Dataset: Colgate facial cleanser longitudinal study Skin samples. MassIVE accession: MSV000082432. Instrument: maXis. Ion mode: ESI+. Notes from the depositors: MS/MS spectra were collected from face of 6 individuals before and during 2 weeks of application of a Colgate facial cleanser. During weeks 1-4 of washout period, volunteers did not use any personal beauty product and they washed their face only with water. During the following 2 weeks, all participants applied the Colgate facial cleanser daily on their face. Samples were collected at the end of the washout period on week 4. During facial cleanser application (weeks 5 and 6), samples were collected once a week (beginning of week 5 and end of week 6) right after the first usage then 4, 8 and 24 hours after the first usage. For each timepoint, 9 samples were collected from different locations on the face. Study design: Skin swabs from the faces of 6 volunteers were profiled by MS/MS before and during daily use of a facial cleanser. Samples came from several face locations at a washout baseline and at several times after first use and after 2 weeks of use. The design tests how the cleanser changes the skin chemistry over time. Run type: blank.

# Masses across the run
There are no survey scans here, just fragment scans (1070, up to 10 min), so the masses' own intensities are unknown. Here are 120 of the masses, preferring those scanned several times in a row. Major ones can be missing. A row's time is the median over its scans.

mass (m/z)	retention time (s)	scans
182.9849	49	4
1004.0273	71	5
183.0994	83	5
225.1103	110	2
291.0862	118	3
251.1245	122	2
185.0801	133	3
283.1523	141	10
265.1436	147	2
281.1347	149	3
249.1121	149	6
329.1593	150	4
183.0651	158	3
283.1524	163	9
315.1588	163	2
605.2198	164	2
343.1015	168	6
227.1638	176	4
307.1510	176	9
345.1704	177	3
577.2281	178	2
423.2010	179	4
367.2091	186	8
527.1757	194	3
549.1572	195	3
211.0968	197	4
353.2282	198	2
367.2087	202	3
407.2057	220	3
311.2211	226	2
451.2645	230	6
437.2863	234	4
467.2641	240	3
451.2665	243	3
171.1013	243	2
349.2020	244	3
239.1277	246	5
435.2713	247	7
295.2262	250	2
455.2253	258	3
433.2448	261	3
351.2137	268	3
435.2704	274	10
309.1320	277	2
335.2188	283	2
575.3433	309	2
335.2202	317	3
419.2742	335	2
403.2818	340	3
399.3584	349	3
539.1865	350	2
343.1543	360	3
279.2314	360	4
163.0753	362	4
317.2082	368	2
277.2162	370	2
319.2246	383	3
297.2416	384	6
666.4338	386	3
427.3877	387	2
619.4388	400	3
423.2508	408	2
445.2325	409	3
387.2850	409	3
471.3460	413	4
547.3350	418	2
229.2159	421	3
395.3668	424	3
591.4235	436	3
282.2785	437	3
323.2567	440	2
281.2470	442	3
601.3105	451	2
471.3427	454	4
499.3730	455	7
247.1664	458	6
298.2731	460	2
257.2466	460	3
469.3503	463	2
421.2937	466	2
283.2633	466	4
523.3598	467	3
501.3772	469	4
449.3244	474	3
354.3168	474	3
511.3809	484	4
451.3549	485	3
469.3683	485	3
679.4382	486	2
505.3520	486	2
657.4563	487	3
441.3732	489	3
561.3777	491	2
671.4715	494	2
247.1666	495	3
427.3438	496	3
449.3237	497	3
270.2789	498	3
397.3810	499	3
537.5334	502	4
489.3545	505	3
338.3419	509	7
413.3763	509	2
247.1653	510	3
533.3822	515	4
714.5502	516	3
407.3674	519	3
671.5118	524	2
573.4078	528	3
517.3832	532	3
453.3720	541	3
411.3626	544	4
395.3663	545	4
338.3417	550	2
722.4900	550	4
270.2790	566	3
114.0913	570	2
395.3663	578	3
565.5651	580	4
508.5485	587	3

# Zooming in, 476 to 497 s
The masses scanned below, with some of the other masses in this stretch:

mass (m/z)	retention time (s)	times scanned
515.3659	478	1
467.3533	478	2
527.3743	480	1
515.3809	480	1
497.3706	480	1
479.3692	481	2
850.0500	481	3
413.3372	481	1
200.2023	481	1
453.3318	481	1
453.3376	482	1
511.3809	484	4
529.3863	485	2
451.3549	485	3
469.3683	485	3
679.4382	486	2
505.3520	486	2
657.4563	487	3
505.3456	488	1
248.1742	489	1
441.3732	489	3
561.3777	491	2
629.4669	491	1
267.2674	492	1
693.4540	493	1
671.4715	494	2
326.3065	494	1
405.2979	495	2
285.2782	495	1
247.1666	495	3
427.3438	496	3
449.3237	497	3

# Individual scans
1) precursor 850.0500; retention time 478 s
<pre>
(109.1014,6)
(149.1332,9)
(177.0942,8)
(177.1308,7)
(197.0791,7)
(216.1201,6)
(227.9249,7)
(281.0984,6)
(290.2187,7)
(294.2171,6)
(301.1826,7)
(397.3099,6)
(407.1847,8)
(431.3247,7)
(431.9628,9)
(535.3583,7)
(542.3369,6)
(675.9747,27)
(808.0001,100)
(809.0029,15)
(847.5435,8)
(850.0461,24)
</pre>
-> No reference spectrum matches. No formula scored well. Losses from the precursor: C3H6 to 808.0001. Low-mass fragments fit 149.1332 C11H17+, 109.1014 C8H13+.

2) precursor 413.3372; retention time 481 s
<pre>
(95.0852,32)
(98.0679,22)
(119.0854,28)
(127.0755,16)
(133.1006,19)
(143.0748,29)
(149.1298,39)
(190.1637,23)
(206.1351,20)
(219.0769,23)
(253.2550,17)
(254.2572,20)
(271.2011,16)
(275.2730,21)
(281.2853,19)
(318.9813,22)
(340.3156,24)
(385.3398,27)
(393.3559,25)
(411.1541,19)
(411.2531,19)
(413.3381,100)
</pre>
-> Tentative composition C28H45O2+. This scan alone may not settle the call.

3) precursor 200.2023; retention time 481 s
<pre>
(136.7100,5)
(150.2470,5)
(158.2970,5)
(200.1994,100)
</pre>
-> Tentative composition C12H26NO+. This scan alone may not settle the call.

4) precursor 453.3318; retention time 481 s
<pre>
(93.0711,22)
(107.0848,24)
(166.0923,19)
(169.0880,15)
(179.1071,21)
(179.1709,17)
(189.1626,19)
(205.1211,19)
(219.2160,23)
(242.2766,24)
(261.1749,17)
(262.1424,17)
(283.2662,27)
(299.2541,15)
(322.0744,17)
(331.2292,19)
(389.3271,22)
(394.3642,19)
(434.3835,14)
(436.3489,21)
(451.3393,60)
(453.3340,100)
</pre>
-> Tentative composition C30H45O3+. This scan alone may not settle the call. Some main peaks are unassigned, so the spectrum may be mixed.

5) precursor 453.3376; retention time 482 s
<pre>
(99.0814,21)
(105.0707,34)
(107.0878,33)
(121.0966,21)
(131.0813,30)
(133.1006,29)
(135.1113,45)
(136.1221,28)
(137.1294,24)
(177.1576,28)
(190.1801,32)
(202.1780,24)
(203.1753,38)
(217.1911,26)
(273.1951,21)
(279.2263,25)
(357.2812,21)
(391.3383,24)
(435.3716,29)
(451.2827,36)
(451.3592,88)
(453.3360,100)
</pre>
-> Ion formula C30H45O3+; adduct and structure open. This scan alone may not settle the call. Some main peaks are unassigned, so the spectrum may be mixed.

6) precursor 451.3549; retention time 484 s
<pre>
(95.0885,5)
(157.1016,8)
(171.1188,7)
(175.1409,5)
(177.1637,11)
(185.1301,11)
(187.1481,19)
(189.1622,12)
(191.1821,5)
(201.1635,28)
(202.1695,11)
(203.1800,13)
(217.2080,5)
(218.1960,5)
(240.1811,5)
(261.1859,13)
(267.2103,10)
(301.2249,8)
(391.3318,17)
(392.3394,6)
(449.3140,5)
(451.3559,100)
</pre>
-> Ion formula C31H47O2+; adduct and structure open.

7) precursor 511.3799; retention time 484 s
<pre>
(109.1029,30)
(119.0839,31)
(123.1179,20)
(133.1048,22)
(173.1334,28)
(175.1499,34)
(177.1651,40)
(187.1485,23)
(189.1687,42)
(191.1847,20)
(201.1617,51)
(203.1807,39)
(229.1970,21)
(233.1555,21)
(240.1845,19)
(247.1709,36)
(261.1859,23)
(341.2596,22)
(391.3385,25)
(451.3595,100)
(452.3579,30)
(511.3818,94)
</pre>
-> Ion formula C33H51O4+; adduct and structure open. This scan alone may not settle the call.

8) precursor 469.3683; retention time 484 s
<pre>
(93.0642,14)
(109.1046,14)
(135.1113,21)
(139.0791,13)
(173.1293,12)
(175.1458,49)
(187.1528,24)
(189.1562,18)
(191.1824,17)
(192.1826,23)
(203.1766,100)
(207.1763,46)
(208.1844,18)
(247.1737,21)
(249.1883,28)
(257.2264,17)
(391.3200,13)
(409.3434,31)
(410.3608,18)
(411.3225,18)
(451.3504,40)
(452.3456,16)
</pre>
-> Ion formula C31H49O3+; adduct and structure open. This scan alone may not settle the call. Some main peaks are unassigned, so the spectrum may be mixed.

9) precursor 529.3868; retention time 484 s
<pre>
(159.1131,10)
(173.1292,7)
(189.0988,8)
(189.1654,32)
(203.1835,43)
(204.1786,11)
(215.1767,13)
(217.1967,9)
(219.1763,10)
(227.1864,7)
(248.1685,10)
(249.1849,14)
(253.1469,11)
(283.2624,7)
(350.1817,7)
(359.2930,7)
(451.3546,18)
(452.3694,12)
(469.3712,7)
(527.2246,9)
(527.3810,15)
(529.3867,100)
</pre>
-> Tentative composition C33H53O5+. This scan alone may not settle the call.

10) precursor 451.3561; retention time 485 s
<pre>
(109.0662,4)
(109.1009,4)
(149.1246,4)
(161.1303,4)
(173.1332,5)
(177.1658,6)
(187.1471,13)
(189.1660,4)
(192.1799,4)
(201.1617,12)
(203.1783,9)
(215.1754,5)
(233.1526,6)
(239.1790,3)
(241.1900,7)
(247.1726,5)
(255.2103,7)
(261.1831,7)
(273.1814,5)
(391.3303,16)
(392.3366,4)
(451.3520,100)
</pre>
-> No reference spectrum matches. No formula scored well. Low-mass fragments fit 173.1332 C13H17+, 109.1009 C8H13+.

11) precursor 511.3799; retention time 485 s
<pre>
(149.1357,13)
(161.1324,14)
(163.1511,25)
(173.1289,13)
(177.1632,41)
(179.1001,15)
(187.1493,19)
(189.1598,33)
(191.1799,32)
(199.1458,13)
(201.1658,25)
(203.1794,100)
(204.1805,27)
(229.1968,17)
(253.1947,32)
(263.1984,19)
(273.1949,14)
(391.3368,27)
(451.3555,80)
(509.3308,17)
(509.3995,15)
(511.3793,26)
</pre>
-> Tentative composition C33H51O4+. Likely class: Prenol lipids.
Peak assignments: 161.1324 C12H17+ | 177.1632 C13H21+ | 187.1493 C14H19+ | 191.1799 C14H23+ | 203.1794 C15H23+ | 253.1947 C19H25+ | 263.1984 C17H27O2+ | 391.3368 C29H43+ (loss of C4H8O4) | 451.3555 C31H47O2+ (loss of C2H4O2) | 511.3793 C33H51O4+ precursor

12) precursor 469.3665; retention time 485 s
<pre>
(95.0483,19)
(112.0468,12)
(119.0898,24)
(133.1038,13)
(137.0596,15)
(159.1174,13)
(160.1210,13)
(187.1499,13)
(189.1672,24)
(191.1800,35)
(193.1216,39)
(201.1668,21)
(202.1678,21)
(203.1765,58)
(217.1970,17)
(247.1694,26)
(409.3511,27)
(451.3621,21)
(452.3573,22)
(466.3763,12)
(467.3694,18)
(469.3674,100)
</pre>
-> Tentative composition C31H49O3+. Some main peaks are unassigned, so the spectrum may be mixed.

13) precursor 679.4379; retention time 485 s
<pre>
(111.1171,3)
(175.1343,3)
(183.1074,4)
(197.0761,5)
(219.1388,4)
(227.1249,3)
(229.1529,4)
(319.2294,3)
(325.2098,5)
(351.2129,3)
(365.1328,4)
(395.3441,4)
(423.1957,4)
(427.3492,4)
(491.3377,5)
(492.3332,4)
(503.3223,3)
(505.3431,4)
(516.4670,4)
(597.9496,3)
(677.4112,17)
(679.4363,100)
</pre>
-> Ion formula C36H64NaO10+; adduct and structure open. Another ion of the same compound would help confirm this.

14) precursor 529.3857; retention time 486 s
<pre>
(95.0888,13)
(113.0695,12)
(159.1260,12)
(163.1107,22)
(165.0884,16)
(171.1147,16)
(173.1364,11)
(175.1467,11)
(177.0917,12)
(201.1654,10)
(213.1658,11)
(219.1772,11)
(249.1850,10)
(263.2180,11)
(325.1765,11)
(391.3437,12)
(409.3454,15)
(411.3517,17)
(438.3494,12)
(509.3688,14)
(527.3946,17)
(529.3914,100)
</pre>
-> Ion formula C33H53O5+; adduct and structure open. This scan alone may not settle the call.

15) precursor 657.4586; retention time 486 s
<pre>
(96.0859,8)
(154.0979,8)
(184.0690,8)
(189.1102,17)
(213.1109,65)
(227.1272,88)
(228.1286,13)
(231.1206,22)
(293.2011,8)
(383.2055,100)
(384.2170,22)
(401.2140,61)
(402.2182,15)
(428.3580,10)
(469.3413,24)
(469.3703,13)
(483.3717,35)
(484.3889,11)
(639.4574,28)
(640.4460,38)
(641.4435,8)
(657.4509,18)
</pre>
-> Tentative composition C36H65O10+.
Peak assignments: 213.1109 C11H17O4+ | 227.1272 C12H19O4+ | 231.1206 C11H19O5+ | 383.2055 C20H31O7+ | 401.2140 C20H33O8+ | 657.4509 C36H65O10+ precursor

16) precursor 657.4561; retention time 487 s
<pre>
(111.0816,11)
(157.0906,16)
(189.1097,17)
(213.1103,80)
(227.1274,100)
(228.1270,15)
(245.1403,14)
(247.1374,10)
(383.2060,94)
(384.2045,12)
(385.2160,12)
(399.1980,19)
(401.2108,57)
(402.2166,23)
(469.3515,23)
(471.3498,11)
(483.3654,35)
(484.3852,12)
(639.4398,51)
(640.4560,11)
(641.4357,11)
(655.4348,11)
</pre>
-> Tentative composition C36H65O10+.
Peak assignments: 213.1103 C11H17O4+ | 227.1274 C12H19O4+ | 383.2060 C20H31O7+ | 399.1980 C20H31O8+ | 469.3515 C27H49O6+ (loss of C9H16O4) | 483.3654 C28H51O6+ (loss of C8H14O4)

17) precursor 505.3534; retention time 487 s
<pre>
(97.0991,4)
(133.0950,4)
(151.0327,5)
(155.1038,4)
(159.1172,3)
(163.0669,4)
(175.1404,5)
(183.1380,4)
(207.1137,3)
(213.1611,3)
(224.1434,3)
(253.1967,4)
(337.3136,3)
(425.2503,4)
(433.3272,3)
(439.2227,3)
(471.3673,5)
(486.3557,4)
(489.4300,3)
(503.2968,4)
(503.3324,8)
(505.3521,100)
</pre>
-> Tentative composition C30H49O6+. This scan alone may not settle the call.

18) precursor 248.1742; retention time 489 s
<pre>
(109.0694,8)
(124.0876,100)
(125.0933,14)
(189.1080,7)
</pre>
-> Tentative composition C16H23O2+. What was isolated is the M+1 isotope of that ion.

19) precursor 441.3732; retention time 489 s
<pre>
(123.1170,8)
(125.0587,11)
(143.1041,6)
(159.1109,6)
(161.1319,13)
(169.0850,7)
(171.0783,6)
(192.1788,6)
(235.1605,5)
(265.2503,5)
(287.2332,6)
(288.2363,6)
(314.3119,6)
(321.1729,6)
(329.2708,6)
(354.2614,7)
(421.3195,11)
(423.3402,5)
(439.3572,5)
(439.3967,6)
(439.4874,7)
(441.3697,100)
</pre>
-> Tentative composition C30H49O2+.

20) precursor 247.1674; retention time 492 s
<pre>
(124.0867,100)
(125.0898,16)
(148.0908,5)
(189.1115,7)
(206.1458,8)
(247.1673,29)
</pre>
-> Ion formula C12H19N6+; adduct and structure open. This scan alone may not settle the call.
Peak assignments: 124.0867 C6H10N3+ (loss of C6H9N3) | 247.1673 C12H19N6+ precursor

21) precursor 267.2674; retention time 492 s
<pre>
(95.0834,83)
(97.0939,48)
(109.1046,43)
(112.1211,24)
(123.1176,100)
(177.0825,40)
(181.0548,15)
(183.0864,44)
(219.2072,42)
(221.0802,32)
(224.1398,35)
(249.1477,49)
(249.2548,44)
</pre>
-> Tentative composition C18H35O+. Some main peaks are unassigned, so the spectrum may be mixed.

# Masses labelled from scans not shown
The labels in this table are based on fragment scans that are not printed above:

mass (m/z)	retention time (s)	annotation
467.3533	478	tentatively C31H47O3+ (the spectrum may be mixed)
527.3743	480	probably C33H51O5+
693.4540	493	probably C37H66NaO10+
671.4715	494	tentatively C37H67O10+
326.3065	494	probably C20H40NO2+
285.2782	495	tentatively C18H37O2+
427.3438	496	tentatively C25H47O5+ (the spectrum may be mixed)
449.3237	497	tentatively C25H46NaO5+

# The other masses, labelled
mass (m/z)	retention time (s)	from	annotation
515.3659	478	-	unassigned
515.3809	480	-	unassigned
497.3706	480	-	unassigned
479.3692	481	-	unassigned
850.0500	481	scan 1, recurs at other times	unassigned (perhaps background, or a peak's tail)
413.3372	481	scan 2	tentatively C28H45O2+
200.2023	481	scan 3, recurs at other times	tentatively C12H26NO+ (perhaps background, or a peak's tail)
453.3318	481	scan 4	tentatively C30H45O3+ (the spectrum may be mixed)
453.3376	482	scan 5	probably C30H45O3+ (the spectrum may be mixed)
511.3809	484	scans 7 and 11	probably C33H51O4+
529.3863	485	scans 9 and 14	tentatively C33H53O5+
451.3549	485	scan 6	probably C31H47O2+
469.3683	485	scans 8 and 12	probably C31H49O3+ (the spectrum may be mixed)
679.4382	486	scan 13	probably C36H64NaO10+
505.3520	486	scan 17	tentatively C30H49O6+
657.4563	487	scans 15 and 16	tentatively C36H65O10+
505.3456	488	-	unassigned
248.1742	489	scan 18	perhaps an isotope peak of C16H23O2+
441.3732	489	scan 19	tentatively C30H49O2+
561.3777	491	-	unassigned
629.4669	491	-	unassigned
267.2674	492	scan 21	tentatively C18H35O+ (the spectrum may be mixed)
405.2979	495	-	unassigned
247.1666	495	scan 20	probably C12H19N6+